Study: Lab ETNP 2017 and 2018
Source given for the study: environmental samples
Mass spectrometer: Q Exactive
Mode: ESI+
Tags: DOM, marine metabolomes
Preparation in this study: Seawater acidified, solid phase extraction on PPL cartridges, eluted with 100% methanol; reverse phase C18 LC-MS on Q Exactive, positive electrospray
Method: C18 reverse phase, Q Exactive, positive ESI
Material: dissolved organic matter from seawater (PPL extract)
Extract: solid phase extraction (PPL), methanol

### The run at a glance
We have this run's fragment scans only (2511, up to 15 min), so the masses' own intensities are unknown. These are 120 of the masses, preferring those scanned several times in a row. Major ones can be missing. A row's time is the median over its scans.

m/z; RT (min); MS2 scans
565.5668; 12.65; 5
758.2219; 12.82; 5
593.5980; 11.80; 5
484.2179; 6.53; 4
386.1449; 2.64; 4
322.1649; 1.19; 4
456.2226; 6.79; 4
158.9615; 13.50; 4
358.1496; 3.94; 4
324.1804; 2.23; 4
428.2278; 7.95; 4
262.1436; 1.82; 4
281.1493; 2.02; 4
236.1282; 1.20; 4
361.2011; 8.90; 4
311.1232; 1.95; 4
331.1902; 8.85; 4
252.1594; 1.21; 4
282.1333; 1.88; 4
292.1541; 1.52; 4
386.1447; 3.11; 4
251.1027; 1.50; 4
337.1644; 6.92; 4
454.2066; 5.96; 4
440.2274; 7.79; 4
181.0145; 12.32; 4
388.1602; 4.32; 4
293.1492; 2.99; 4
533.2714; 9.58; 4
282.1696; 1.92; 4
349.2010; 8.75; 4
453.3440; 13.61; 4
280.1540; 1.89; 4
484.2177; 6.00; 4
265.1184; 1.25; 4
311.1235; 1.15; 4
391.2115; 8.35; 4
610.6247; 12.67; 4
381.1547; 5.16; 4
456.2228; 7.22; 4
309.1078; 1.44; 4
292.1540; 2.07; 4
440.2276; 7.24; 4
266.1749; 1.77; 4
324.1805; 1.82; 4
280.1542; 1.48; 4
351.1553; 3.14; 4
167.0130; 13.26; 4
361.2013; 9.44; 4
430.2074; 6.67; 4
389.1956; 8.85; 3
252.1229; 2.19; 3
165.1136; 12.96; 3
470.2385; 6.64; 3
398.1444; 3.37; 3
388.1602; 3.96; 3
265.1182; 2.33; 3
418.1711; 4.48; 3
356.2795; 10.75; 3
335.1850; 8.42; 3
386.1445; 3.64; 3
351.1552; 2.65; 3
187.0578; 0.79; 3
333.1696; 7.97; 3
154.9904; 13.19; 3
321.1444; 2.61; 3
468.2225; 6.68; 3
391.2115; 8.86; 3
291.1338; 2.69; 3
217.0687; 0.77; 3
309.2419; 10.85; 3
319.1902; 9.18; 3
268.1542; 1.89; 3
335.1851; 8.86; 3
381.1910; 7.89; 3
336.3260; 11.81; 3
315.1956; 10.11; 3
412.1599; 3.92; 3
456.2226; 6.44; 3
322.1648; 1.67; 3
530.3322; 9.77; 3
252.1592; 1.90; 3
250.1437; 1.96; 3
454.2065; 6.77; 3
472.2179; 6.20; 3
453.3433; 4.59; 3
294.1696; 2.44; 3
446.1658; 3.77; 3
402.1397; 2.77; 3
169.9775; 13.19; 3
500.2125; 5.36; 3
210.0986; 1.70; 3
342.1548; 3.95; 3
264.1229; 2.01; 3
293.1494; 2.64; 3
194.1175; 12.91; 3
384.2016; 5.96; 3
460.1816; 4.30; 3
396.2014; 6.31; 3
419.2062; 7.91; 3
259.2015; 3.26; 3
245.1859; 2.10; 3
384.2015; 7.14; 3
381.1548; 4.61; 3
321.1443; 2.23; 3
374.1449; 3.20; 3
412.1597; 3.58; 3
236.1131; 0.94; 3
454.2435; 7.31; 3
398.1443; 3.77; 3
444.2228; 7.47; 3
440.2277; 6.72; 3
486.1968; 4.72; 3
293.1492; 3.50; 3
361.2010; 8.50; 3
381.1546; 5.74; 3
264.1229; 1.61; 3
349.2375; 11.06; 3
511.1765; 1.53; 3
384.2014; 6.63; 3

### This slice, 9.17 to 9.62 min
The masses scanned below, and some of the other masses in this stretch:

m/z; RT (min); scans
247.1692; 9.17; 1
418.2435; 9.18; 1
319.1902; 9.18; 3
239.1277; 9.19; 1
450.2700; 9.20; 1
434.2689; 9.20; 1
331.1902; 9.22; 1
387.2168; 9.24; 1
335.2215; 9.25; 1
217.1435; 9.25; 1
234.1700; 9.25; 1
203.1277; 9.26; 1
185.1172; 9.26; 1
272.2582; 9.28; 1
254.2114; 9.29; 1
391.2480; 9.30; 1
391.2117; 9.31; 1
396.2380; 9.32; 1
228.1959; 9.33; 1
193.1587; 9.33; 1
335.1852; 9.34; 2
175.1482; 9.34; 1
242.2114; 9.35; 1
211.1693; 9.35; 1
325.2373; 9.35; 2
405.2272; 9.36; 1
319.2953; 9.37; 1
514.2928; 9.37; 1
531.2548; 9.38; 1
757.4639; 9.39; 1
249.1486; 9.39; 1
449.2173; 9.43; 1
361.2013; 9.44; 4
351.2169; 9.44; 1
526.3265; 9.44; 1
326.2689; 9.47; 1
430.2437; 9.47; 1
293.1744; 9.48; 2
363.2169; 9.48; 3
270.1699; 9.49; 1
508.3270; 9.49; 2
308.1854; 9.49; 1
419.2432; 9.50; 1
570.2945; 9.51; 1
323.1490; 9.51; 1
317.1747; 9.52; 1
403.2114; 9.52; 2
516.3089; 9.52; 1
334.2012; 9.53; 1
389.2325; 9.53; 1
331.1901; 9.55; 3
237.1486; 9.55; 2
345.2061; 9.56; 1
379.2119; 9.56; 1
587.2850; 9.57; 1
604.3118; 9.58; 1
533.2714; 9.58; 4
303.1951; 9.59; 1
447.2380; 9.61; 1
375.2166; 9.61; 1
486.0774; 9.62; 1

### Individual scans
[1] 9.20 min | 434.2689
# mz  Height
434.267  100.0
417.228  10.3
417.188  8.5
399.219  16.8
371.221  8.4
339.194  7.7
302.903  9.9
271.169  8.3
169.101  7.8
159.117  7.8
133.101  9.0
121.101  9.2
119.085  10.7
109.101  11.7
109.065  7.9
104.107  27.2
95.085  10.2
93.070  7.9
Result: Candidate ion formulas, none certain: C28H36NO3+, score 0.53. Top candidate: [M+H]+ of C28H35NO3. Under C28H36NO3+: assigned product ions: 271.169 C18H23O2+, 169.101 C13H13+, 159.117 C12H15+, 133.101 C10H13+, 121.101 C9H13+, 119.085 C9H11+, 109.101 C8H13+, 109.065 C7H9O+, 104.107 C5H14NO+, 95.085 C7H11+, 93.070 C7H9+. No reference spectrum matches.

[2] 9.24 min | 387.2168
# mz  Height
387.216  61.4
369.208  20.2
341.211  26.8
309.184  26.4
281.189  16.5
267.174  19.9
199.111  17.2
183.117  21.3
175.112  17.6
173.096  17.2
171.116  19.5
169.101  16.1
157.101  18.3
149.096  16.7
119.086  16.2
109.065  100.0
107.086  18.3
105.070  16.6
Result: Composition C23H31O5+; not identified further. Confidence 1.00.
Peaks: 105.070 = C8H9+; 107.086 = C8H11+; 109.065 = C7H9O+; 119.086 = C9H11+; 149.096 = C10H13O+; 157.101 = C12H13+; 169.101 = C13H13+; 171.116 = C13H15+; 173.096 = C12H13O+; 175.112 = C12H15O+; 183.117 = C14H15+; 199.111 = C14H15O+; 267.174 = C19H23O+; 309.184 = C21H25O2+ (loss of C2H6O3); 341.211 = C22H29O3+ (loss of CH2O2); 387.216 = precursor

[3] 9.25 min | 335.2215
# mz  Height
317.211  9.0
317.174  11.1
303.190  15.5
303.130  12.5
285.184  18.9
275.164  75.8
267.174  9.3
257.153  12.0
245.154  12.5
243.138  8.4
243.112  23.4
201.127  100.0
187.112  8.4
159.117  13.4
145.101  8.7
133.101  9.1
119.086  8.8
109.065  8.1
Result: Ion C20H31O4+, likely [M+H]+ of C20H30O4; structure open. Confidence 0.84.
Peaks: 109.065 = C7H9O+; 119.086 = C9H11+; 133.101 = C10H13+; 145.101 = C11H13+; 159.117 = C12H15+; 187.112 = C13H15O+; 201.127 = C14H17O+; 245.154 = C16H21O2+ (loss of C4H10O2); 257.153 = C17H21O2+; 267.174 = C19H23O+; 275.164 = C17H23O3+ (loss of C3H8O); 285.184 = C19H25O2+; 317.211 = C20H29O3+ (loss of H2O)

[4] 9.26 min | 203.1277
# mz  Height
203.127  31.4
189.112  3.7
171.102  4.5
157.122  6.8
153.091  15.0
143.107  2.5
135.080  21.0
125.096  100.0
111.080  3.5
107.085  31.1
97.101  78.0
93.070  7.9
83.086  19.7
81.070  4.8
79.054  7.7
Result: Composition C10H19O4+; not identified further. Possibly formed in the source. Confidence 1.00.
Peaks: 79.054 = C6H7+; 81.070 = C6H9+; 83.086 = C6H11+; 93.070 = C7H9+; 97.101 = C7H13+; 107.085 = C8H11+; 125.096 = C8H13O+ (loss of C2H6O3); 135.080 = C9H11O+; 153.091 = C9H13O2+; 157.122 = C9H17O2+ (loss of CH2O2); 171.102 = C9H15O3+ (loss of CH4O); 203.127 = precursor

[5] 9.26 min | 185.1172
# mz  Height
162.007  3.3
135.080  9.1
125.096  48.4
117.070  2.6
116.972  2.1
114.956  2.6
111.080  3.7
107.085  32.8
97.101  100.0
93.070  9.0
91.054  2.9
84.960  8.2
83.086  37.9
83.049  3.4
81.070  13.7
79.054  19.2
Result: Composition C10H17O3+; not identified further. Confidence 1.00.
Peaks: 79.054 = C6H7+; 81.070 = C6H9+; 83.086 = C6H11+; 93.070 = C7H9+ (loss of C3H8O3); 97.101 = C7H13+ (loss of C3H4O3); 107.085 = C8H11+ (loss of C2H6O3); 125.096 = C8H13O+ (loss of C2H4O2); 135.080 = C9H11O+

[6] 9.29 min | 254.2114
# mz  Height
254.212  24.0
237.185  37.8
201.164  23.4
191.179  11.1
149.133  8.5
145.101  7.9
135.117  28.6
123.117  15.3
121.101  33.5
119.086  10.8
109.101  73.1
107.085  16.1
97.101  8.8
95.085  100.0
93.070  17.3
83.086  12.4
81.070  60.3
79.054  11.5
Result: Composition C15H28NO2+; not identified further. Confidence 0.97.
Peaks: 79.054 = C6H7+; 81.070 = C6H9+; 83.086 = C6H11+; 93.070 = C7H9+; 95.085 = C7H11+; 97.101 = C7H13+; 107.085 = C8H11+; 109.101 = C8H13+; 119.086 = C9H11+; 121.101 = C9H13+; 123.117 = C9H15+; 135.117 = C10H15+; 149.133 = C11H17+; 191.179 = C14H23+ (loss of CH5NO2); 201.164 = C15H21+ (loss of 2 H2O + NH3); 237.185 = C15H25O2+ (loss of NH3); 254.212 = precursor

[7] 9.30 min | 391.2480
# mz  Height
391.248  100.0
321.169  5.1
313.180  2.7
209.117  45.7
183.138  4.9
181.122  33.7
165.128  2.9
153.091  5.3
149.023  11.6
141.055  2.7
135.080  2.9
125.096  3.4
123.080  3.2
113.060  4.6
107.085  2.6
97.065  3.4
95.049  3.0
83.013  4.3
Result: Composition C23H35O5+; not identified further. Confidence 0.91.
Peaks: 83.013 = C4H3O2+; 95.049 = C6H7O+; 97.065 = C6H9O+; 107.085 = C8H11+; 113.060 = C6H9O2+; 123.080 = C8H11O+; 125.096 = C8H13O+; 135.080 = C9H11O+; 141.055 = C7H9O3+; 149.023 = C8H5O3+; 153.091 = C9H13O2+; 165.128 = C11H17O+; 181.122 = C11H17O2+; 183.138 = C11H19O2+; 209.117 = C12H17O3+; 313.180 = C20H25O3+; 321.169 = C18H25O5+ (loss of C5H10); 391.248 = precursor

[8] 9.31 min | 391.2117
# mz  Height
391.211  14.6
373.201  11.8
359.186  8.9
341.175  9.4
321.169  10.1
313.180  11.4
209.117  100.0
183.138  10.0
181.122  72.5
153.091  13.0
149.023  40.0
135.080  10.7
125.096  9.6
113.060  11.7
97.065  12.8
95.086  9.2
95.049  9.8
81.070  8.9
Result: Composition C22H31O6+; not identified further. Confidence 0.99.
Peaks: 81.070 = C6H9+; 95.049 = C6H7O+; 95.086 = C7H11+; 97.065 = C6H9O+; 113.060 = C6H9O2+; 125.096 = C8H13O+; 135.080 = C9H11O+; 149.023 = C8H5O3+; 153.091 = C9H13O2+; 181.122 = C11H17O2+; 183.138 = C11H19O2+; 209.117 = C12H17O3+; 313.180 = C20H25O3+ (loss of C2H6O3); 321.169 = C18H25O5+ (loss of C4H6O); 341.175 = C21H25O4+; 359.186 = C21H27O5+ (loss of CH4O); 373.201 = C22H29O5+ (loss of H2O); 391.211 = precursor

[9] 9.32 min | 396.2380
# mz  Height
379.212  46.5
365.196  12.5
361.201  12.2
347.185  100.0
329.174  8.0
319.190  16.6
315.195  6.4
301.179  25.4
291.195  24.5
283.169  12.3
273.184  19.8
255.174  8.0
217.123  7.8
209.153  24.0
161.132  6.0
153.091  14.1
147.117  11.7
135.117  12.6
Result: Ion C21H34NO6+, likely [M+NH4]+ of C21H30O6; structure open. Confidence 0.98.
Peaks: 135.117 = C10H15+; 147.117 = C11H15+; 153.091 = C9H13O2+; 161.132 = C12H17+; 209.153 = C13H21O2+; 217.123 = C14H17O2+; 255.174 = C18H23O+; 273.184 = C18H25O2+; 283.169 = C19H23O2+; 291.195 = C18H27O3+; 301.179 = C19H25O3+; 315.195 = C20H27O3+; 319.190 = C19H27O4+ (loss of C2H7NO2); 329.174 = C20H25O4+; 347.185 = C20H27O5+; 361.201 = C21H29O5+ (loss of H2O + NH3); 365.196 = C20H29O6+ (loss of CH5N); 379.212 = C21H31O6+ (loss of NH3)

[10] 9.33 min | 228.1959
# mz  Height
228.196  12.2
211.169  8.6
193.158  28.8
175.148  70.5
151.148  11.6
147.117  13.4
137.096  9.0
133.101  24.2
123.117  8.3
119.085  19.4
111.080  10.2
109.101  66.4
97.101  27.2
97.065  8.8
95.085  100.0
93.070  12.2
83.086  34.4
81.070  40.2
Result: Composition C13H26NO2+; not identified further. Confidence 1.00.
Peaks: 81.070 = C6H9+; 83.086 = C6H11+; 93.070 = C7H9+; 95.085 = C7H11+; 97.065 = C6H9O+; 97.101 = C7H13+; 109.101 = C8H13+; 111.080 = C7H11O+; 119.085 = C9H11+; 123.117 = C9H15+; 133.101 = C10H13+; 147.117 = C11H15+; 151.148 = C11H19+ (loss of C2H7NO2); 175.148 = C13H19+ (loss of 2 H2O + NH3); 193.158 = C13H21O+ (loss of H2O + NH3); 211.169 = C13H23O2+ (loss of NH3); 228.196 = precursor

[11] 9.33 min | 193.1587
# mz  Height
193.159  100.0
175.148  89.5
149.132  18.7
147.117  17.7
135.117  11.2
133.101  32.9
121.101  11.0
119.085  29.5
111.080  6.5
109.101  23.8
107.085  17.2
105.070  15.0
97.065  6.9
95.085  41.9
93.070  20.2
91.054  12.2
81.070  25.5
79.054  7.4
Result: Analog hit: 12-Hydroxy lauric acid | O=C(O)CCCCCCCCCCCO | [M+H-2H2O]+ | delta +12.0000 | +C. That gives C13H21O+. Treat the relationship as a lead only.
Peaks: 79.054 = C6H7+; 81.070 = C6H9+; 91.054 = C7H7+; 93.070 = C7H9+; 95.085 = C7H11+ (loss of C6H10O); 97.065 = C6H9O+ (loss of C7H12); 105.070 = C8H9+ (loss of C5H12O); 107.085 = C8H11+ (loss of C5H10O); 109.101 = C8H13+ (loss of C5H8O); 111.080 = C7H11O+ (loss of C6H10); 119.085 = C9H11+ (loss of C4H10O); 121.101 = C9H13+ (loss of C4H8O); 133.101 = C10H13+ (loss of C3H8O); 135.117 = C10H15+ (loss of C3H6O); 147.117 = C11H15+ (loss of C2H6O); 149.132 = C11H17+ (loss of C2H4O); 175.148 = C13H19+ (loss of H2O); 193.159 = precursor

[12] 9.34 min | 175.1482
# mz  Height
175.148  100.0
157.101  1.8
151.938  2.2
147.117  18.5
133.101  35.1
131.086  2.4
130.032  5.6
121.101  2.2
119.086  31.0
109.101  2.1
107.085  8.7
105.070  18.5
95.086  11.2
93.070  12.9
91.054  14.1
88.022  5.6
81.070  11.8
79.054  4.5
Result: Composition C13H19+; not identified further. Confidence 1.00.
Peaks: 79.054 = C6H7+ (loss of C7H12); 81.070 = C6H9+ (loss of C7H10); 91.054 = C7H7+ (loss of C6H12); 93.070 = C7H9+ (loss of C6H10); 95.086 = C7H11+ (loss of C6H8); 105.070 = C8H9+ (loss of C5H10); 107.085 = C8H11+ (loss of C5H8); 109.101 = C8H13+ (loss of C5H6); 119.086 = C9H11+ (loss of C4H8); 121.101 = C9H13+ (loss of C4H6); 131.086 = C10H11+ (loss of C3H8); 133.101 = C10H13+ (loss of C3H6); 147.117 = C11H15+ (loss of C2H4); 175.148 = precursor
Possible structures for C13H20O [M+H-H2O]+ (probability): 2,5,5-trimethyl-1,3,6,7-tetrahydronaphthalen-2-ol, CC1(O)CC=C2C(=CCCC2(C)C)C1 0.12; CC1=CC2=CC(O)CC(C)(C)C2CC1 (in silico) 0.03; not listed 0.85

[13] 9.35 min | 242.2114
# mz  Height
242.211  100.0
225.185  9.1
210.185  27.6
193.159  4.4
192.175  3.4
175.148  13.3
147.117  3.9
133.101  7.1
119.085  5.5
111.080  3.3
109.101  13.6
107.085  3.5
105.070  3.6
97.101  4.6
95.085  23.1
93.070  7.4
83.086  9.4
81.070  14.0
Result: Composition C14H28NO2+; not identified further. Confidence 1.00.
Peaks: 81.070 = C6H9+; 83.086 = C6H11+; 93.070 = C7H9+; 95.085 = C7H11+; 97.101 = C7H13+; 105.070 = C8H9+; 107.085 = C8H11+; 109.101 = C8H13+; 111.080 = C7H11O+; 119.085 = C9H11+; 133.101 = C10H13+; 147.117 = C11H15+; 175.148 = C13H19+; 192.175 = C13H22N+; 193.159 = C13H21O+; 210.185 = C13H24NO+ (loss of CH4O); 225.185 = C14H25O2+ (loss of NH3); 242.211 = precursor

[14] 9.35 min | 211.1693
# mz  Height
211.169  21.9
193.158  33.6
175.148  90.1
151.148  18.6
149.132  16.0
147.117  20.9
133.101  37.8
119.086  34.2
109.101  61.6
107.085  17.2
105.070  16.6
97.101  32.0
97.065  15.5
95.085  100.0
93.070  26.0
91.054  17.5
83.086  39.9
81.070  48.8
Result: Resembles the [M+H-H2O]+ spectrum of 3-hydroxylauric acid (CCCCCCCCCC(O)CC(=O)O, m/z 199.1693); the precursor differs by +C. Ion formula C13H23O2+. Treat the relationship as a lead only.
Peaks: 81.070 = C6H9+; 83.086 = C6H11+; 91.054 = C7H7+; 93.070 = C7H9+; 95.085 = C7H11+; 97.065 = C6H9O+; 97.101 = C7H13+; 105.070 = C8H9+; 107.085 = C8H11+; 109.101 = C8H13+; 133.101 = C10H13+; 147.117 = C11H15+; 149.132 = C11H17+ (loss of C2H6O2); 151.148 = C11H19+ (loss of C2H4O2); 175.148 = C13H19+ (loss of 2 H2O); 193.158 = C13H21O+ (loss of H2O); 211.169 = precursor

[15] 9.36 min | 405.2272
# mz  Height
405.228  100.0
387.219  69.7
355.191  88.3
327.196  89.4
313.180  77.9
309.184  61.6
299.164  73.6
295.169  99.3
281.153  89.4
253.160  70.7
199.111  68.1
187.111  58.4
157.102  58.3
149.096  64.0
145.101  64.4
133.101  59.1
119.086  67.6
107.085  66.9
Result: Composition C23H33O6+; not identified further. Confidence 1.00.
Peaks: 107.085 = C8H11+; 119.086 = C9H11+; 133.101 = C10H13+; 145.101 = C11H13+; 149.096 = C10H13O+; 157.102 = C12H13+; 187.111 = C13H15O+; 199.111 = C14H15O+; 295.169 = C20H23O2+; 299.164 = C19H23O3+; 309.184 = C21H25O2+; 313.180 = C20H25O3+ (loss of C3H8O3); 327.196 = C21H27O3+ (loss of C2H6O3); 355.191 = C22H27O4+; 405.228 = precursor

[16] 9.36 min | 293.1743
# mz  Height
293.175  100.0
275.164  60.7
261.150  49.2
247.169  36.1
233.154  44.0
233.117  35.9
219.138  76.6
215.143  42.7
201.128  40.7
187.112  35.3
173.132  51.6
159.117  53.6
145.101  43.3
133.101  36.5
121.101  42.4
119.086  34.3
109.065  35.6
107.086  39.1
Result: Composition C17H25O4+; not identified further. Confidence 1.00.
Peaks: 107.086 = C8H11+; 109.065 = C7H9O+; 119.086 = C9H11+; 121.101 = C9H13+; 133.101 = C10H13+; 145.101 = C11H13+; 159.117 = C12H15+; 173.132 = C13H17+; 187.112 = C13H15O+; 201.128 = C14H17O+ (loss of C3H8O3); 215.143 = C15H19O+ (loss of C2H6O3); 219.138 = C14H19O2+ (loss of C3H6O2); 233.117 = C14H17O3+ (loss of C3H8O); 233.154 = C15H21O2+ (loss of C2H4O2); 247.169 = C16H23O2+ (loss of CH2O2); 275.164 = C17H23O3+ (loss of H2O); 293.175 = precursor

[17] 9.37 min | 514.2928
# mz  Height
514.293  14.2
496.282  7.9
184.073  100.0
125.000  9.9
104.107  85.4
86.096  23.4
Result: Fragments are those of a lysophosphatidylcholine. Mass fits LPC 18:5, C26H44NO7P, as [M+H]+. The chain is known only by its carbons and double bonds.
Peaks: 86.096 = C5H12N+; 104.107 = C5H14NO+; 125.000 = C2H6O4P+; 184.073 = C5H15NO4P+; 496.282 = C26H43NO6P+ (loss of H2O); 514.293 = precursor

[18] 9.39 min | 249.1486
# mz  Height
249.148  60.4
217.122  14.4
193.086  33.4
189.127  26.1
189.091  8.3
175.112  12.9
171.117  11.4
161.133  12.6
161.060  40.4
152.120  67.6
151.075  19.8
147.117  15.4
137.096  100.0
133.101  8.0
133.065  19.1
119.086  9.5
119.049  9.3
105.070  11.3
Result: Composition C15H21O3+; not identified further. Confidence 1.00.
Peaks: 105.070 = C8H9+; 119.049 = C8H7O+; 119.086 = C9H11+; 133.065 = C9H9O+; 133.101 = C10H13+; 137.096 = C9H13O+; 147.117 = C11H15+; 151.075 = C9H11O2+ (loss of C6H10O); 161.060 = C10H9O2+ (loss of C5H12O); 161.133 = C12H17+ (loss of C3H4O3); 171.117 = C13H15+ (loss of C2H6O3); 175.112 = C12H15O+ (loss of C3H6O2); 189.091 = C12H13O2+ (loss of C3H8O); 189.127 = C13H17O+ (loss of C2H4O2); 193.086 = C11H13O3+ (loss of C4H8); 217.122 = C14H17O2+ (loss of CH4O); 249.148 = precursor

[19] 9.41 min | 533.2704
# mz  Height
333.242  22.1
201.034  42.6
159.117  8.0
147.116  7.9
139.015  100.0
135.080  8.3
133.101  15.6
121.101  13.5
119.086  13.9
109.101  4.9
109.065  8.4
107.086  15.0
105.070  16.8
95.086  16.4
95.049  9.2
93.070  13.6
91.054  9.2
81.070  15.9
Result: By mass alone: 159.117 C12H15+, 135.080 C9H11O+, 133.101 C10H13+, 121.101 C9H13+, 119.086 C9H11+, 109.065 C7H9O+, 107.086 C8H11+, 105.070 C8H9+, 95.086 C7H11+, 95.049 C6H7O+, 93.070 C7H9+, 91.054 C7H7+, 81.070 C6H9+. No confident formula. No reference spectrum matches.

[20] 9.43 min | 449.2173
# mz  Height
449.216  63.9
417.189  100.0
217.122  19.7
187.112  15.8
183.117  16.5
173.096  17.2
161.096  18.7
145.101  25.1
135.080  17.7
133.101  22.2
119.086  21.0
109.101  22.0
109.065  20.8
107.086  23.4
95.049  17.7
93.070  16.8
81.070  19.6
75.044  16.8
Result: Ion C24H33O8+, likely [M+H]+ of C24H32O8; structure open. Confidence 0.84.
Peaks: 75.044 = C3H7O2+; 81.070 = C6H9+; 93.070 = C7H9+; 95.049 = C6H7O+; 107.086 = C8H11+; 109.065 = C7H9O+; 109.101 = C8H13+; 119.086 = C9H11+; 133.101 = C10H13+; 135.080 = C9H11O+; 145.101 = C11H13+; 161.096 = C11H13O+; 173.096 = C12H13O+; 183.117 = C14H15+; 187.112 = C13H15O+; 217.122 = C14H17O2+; 449.216 = precursor

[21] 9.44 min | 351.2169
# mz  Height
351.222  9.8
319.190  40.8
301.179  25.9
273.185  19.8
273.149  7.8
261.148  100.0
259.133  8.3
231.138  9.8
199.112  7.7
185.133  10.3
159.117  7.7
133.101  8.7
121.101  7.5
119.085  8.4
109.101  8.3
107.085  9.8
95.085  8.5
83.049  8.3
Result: Composition C20H31O5+; not identified further. Confidence 1.00.
Peaks: 83.049 = C5H7O+; 95.085 = C7H11+; 107.085 = C8H11+; 109.101 = C8H13+; 119.085 = C9H11+; 121.101 = C9H13+; 133.101 = C10H13+; 159.117 = C12H15+; 185.133 = C14H17+; 231.138 = C15H19O2+; 261.148 = C16H21O3+ (loss of C4H10O2); 273.149 = C17H21O3+; 273.185 = C18H25O2+ (loss of C2H6O3); 301.179 = C19H25O3+; 319.190 = C19H27O4+ (loss of CH4O)

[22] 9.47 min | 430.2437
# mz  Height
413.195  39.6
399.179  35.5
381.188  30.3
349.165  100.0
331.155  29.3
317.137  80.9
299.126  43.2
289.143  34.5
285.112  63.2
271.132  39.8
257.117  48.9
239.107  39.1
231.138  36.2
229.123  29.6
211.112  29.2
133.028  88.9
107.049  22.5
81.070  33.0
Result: Ion C21H36NO8+, likely [M+NH4]+ of C21H32O8; structure open.

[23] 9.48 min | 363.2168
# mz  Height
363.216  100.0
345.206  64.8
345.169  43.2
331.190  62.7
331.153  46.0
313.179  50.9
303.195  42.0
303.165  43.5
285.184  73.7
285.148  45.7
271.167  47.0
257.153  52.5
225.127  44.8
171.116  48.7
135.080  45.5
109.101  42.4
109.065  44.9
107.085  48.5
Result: Ion C21H31O5+, likely [M+H]+ of C21H30O5; structure open. Confidence 0.71.
Peaks: 107.085 = C8H11+; 109.065 = C7H9O+; 109.101 = C8H13+; 135.080 = C9H11O+; 171.116 = C13H15+; 257.153 = C17H21O2+; 285.148 = C18H21O3+; 285.184 = C19H25O2+ (loss of C2H6O3); 303.195 = C19H27O3+ (loss of C2H4O2); 313.179 = C20H25O3+; 331.190 = C20H27O4+ (loss of CH4O); 345.206 = C21H29O4+ (loss of H2O); 363.216 = precursor

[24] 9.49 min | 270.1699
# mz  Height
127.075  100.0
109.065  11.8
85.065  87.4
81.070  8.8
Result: Tentative composition C14H24NO4+. Another ion of the same compound would help confirm this. Confidence 0.88.
Peaks: 81.070 = C6H9+; 85.065 = C5H9O+; 109.065 = C7H9O+; 127.075 = C7H11O2+

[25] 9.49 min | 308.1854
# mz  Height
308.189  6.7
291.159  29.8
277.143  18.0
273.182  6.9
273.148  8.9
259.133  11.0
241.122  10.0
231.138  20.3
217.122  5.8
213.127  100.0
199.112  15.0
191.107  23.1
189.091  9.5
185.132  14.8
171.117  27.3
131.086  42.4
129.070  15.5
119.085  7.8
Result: Ion C17H26NO4+, likely [M+NH4]+ of C17H22O4; structure open. Confidence 0.99.
Peaks: 119.085 = C9H11+; 129.070 = C10H9+; 131.086 = C10H11+; 171.117 = C13H15+; 185.132 = C14H17+; 189.091 = C12H13O2+; 191.107 = C12H15O2+; 199.112 = C14H15O+; 213.127 = C15H17O+; 217.122 = C14H17O2+ (loss of C3H9NO2); 231.138 = C15H19O2+ (loss of C2H7NO2); 241.122 = C16H17O2+; 259.133 = C16H19O3+; 273.148 = C17H21O3+ (loss of H2O + NH3); 277.143 = C16H21O4+ (loss of CH5N); 291.159 = C17H23O4+ (loss of NH3); 308.189 = precursor
Possible structures for C17H22O4 [M+NH4]+ (probability): C=CCC1(C(=O)OC)C(C)CC2OC(=O)C3=C2C1CCC3 0.07; COC(=O)C1(C)CCCC2(C)C3=C(C=CC12)COC(=O)C3 0.05; not listed 0.88

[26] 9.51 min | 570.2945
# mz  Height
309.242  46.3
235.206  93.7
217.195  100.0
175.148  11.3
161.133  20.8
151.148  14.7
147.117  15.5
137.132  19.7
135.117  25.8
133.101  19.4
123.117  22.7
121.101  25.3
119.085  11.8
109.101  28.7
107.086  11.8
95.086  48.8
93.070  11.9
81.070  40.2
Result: Ion C25H48NO11S+, likely [M+NH4]+ of C25H44O11S; structure open. Confidence 0.87.
Peaks: 81.070 = C6H9+; 93.070 = C7H9+; 95.086 = C7H11+; 107.086 = C8H11+; 109.101 = C8H13+; 119.085 = C9H11+; 121.101 = C9H13+; 123.117 = C9H15+; 133.101 = C10H13+; 135.117 = C10H15+; 137.132 = C10H17+; 147.117 = C11H15+; 151.148 = C11H19+; 161.133 = C12H17+; 175.148 = C13H19+; 217.195 = C16H25+; 235.206 = C16H27O+; 309.242 = C19H33O3+

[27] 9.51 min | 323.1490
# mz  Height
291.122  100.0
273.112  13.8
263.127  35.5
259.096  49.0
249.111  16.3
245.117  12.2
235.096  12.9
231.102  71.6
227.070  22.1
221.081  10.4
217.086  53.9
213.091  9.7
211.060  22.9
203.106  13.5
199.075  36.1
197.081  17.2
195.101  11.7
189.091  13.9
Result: Tentatively COC(=O)CCC(C)=CCC1=C(C)C(=O)C(OC)=C(OC)C1=O or a related isomer (C17H22O6, [M+H]+). Confidence 0.51.
Peaks: 189.091 = C12H13O2+; 195.101 = C11H15O3+; 197.081 = C10H13O4+; 203.106 = C13H15O2+; 211.060 = C10H11O5+; 213.091 = C14H13O2+; 217.086 = C13H13O3+; 221.081 = C12H13O4+; 227.070 = C14H11O3+; 231.102 = C14H15O3+ (loss of C3H8O3); 235.096 = C13H15O4+ (loss of C4H8O2); 245.117 = C15H17O3+ (loss of C2H6O3); 249.111 = C14H17O4+ (loss of C3H6O2); 259.096 = C15H15O4+; 263.127 = C15H19O4+ (loss of C2H4O2); 273.112 = C16H17O4+; 291.122 = C16H19O5+ (loss of CH4O)
Possible structures for C17H22O6 [M+H]+ (probability): COC(=O)CCC(C)=CCC1=C(C)C(=O)C(OC)=C(OC)C1=O 0.35; COC(=O)C1CCC(C2=C(C)C(=O)C(OC)=C(OC)C2=O)CC1 0.03; not listed 0.62

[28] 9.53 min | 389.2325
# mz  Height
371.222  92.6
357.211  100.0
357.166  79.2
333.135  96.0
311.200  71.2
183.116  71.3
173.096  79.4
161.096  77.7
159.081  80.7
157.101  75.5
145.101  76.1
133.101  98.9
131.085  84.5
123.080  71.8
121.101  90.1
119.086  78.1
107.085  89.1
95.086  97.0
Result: Tentative composition C23H33O5+. Confidence 0.57.
Peaks: 95.086 = C7H11+; 107.085 = C8H11+; 119.086 = C9H11+; 121.101 = C9H13+; 123.080 = C8H11O+; 131.085 = C10H11+; 133.101 = C10H13+; 145.101 = C11H13+; 157.101 = C12H13+; 159.081 = C11H11O+; 161.096 = C11H13O+; 173.096 = C12H13O+; 183.116 = C14H15+; 311.200 = C21H27O2+ (loss of C2H6O3); 371.222 = C23H31O4+ (loss of H2O)

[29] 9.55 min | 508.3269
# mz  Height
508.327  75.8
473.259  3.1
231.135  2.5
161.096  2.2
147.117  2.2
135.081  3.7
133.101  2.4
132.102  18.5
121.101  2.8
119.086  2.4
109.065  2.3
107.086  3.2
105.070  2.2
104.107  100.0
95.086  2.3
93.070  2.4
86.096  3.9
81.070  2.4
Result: Tentatively CCC=CCC=CCC=CCC=CCC=CCC(=O)OCC(O)COC(OCC[N+](C)(C)C)C(=O)[O-] or a related isomer (C28H45NO7, [M+H]+). Confidence 0.68.
Peaks: 104.107 = C5H14NO+; 132.102 = C6H14NO2+; 508.327 = precursor

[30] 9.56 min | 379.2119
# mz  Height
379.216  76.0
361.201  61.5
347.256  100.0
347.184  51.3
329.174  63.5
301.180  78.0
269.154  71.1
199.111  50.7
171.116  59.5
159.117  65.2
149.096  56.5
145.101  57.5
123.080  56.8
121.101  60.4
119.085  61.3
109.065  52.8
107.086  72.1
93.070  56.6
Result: Ion C21H31O6+, likely [M+H]+ of C21H30O6; structure open. Confidence 0.85.
Peaks: 93.070 = C7H9+; 107.086 = C8H11+; 109.065 = C7H9O+; 119.085 = C9H11+; 121.101 = C9H13+; 123.080 = C8H11O+; 145.101 = C11H13+; 149.096 = C10H13O+; 159.117 = C12H15+; 171.116 = C13H15+; 199.111 = C14H15O+; 269.154 = C18H21O2+; 301.180 = C19H25O3+ (loss of C2H6O3); 329.174 = C20H25O4+; 347.184 = C20H27O5+ (loss of CH4O); 361.201 = C21H29O5+ (loss of H2O); 379.216 = precursor

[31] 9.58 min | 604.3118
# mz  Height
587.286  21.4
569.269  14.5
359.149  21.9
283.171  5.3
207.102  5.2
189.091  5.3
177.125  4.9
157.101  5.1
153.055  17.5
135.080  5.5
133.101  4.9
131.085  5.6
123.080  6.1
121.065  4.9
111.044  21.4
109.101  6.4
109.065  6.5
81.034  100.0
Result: Ion C32H46NO10+, likely [M+NH4]+ of C32H42O10; structure open. Confidence 0.85.
Peaks: 81.034 = C5H5O+; 109.065 = C7H9O+; 109.101 = C8H13+; 111.044 = C6H7O2+; 121.065 = C8H9O+; 123.080 = C8H11O+; 131.085 = C10H11+; 133.101 = C10H13+; 135.080 = C9H11O+; 153.055 = C8H9O3+; 157.101 = C12H13+; 189.091 = C12H13O2+; 207.102 = C12H15O3+; 359.149 = C20H23O6+; 587.286 = C32H43O10+ (loss of NH3)

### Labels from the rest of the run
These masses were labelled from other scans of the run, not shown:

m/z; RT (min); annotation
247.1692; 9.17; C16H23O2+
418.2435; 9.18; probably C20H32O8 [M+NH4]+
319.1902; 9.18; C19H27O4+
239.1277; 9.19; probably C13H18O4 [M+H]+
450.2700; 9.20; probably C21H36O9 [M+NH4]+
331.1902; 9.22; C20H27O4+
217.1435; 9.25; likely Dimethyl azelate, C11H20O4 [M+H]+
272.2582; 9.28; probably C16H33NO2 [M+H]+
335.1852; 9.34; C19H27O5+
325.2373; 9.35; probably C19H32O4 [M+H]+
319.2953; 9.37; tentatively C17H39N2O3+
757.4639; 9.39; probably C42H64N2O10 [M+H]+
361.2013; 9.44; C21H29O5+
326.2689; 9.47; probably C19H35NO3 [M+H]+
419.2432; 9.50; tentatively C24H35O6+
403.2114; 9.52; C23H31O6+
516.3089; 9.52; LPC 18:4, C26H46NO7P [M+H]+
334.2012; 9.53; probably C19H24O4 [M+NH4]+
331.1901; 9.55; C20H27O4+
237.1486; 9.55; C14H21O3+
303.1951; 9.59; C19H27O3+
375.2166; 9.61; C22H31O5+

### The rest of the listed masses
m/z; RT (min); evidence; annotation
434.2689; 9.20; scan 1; not assigned
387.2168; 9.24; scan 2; C23H31O5+
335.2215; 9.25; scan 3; probably C20H30O4 [M+H]+
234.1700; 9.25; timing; probably [M+NH4]+ of the molecule that gives 217.1435 (likely Dimethyl azelate)
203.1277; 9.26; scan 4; C10H19O4+
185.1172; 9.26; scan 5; C10H17O3+
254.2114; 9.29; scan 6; C15H28NO2+
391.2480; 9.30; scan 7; C23H35O5+
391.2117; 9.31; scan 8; C22H31O6+
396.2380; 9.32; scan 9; probably C21H30O6 [M+NH4]+
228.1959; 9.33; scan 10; C13H26NO2+
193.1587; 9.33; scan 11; C13H21O+
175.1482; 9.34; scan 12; C13H19+
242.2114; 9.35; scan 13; C14H28NO2+
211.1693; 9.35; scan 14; C13H23O2+
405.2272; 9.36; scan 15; C23H33O6+
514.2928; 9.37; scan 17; LPC 18:5, C26H44NO7P [M+H]+
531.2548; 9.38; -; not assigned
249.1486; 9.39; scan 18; C15H21O3+
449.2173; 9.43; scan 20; probably C24H32O8 [M+H]+
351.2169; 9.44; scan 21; C20H31O5+
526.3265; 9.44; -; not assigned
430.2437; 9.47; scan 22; probably C21H32O8 [M+NH4]+
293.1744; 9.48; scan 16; C17H25O4+
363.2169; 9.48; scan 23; probably C21H30O5 [M+H]+
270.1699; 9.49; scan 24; tentatively C14H24NO4+
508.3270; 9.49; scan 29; tentatively CCC=CCC=CCC=CCC=CCC=CCC(=O)OCC(O)COC(OCC[N+](C)(C)C)C(=O)[O-] or an isomer, C28H45NO7 [M+H]+
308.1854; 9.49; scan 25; probably C17H22O4 [M+NH4]+
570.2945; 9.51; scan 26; probably C25H44O11S [M+NH4]+
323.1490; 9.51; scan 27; tentatively COC(=O)CCC(C)=CCC1=C(C)C(=O)C(OC)=C(OC)C1=O or an isomer, C17H22O6 [M+H]+
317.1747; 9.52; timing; probably [M+H]+ of the molecule that gives 334.2012 (C19H24O4)
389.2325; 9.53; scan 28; tentatively C23H33O5+
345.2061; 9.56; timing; probably [M+H-H2O]+ of the molecule that gives 363.2169 (C21H30O5)
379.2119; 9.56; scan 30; probably C21H30O6 [M+H]+
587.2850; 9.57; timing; probably [M+H]+ of the molecule that gives 604.3118 (C32H42O10)
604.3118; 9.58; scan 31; probably C32H42O10 [M+NH4]+
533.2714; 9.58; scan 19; not assigned
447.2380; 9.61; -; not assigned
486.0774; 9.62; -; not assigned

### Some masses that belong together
- At 9.25 min, 2 masses probably come from one molecule, likely Dimethyl azelate (C11H20O4): 217.1435 [M+H]+ and 234.1700 [M+NH4]+.
- At 9.48 min, 2 masses probably come from one molecule, C21H30O5: 363.2169 [M+H]+ and 345.2061 [M+H-H2O]+.
- At 9.53 min, 2 masses probably come from one molecule, C19H24O4: 334.2012 [M+NH4]+ and 317.1747 [M+H]+.
- At 9.58 min, 2 masses probably come from one molecule, C32H42O10: 604.3118 [M+NH4]+ and 587.2850 [M+H]+.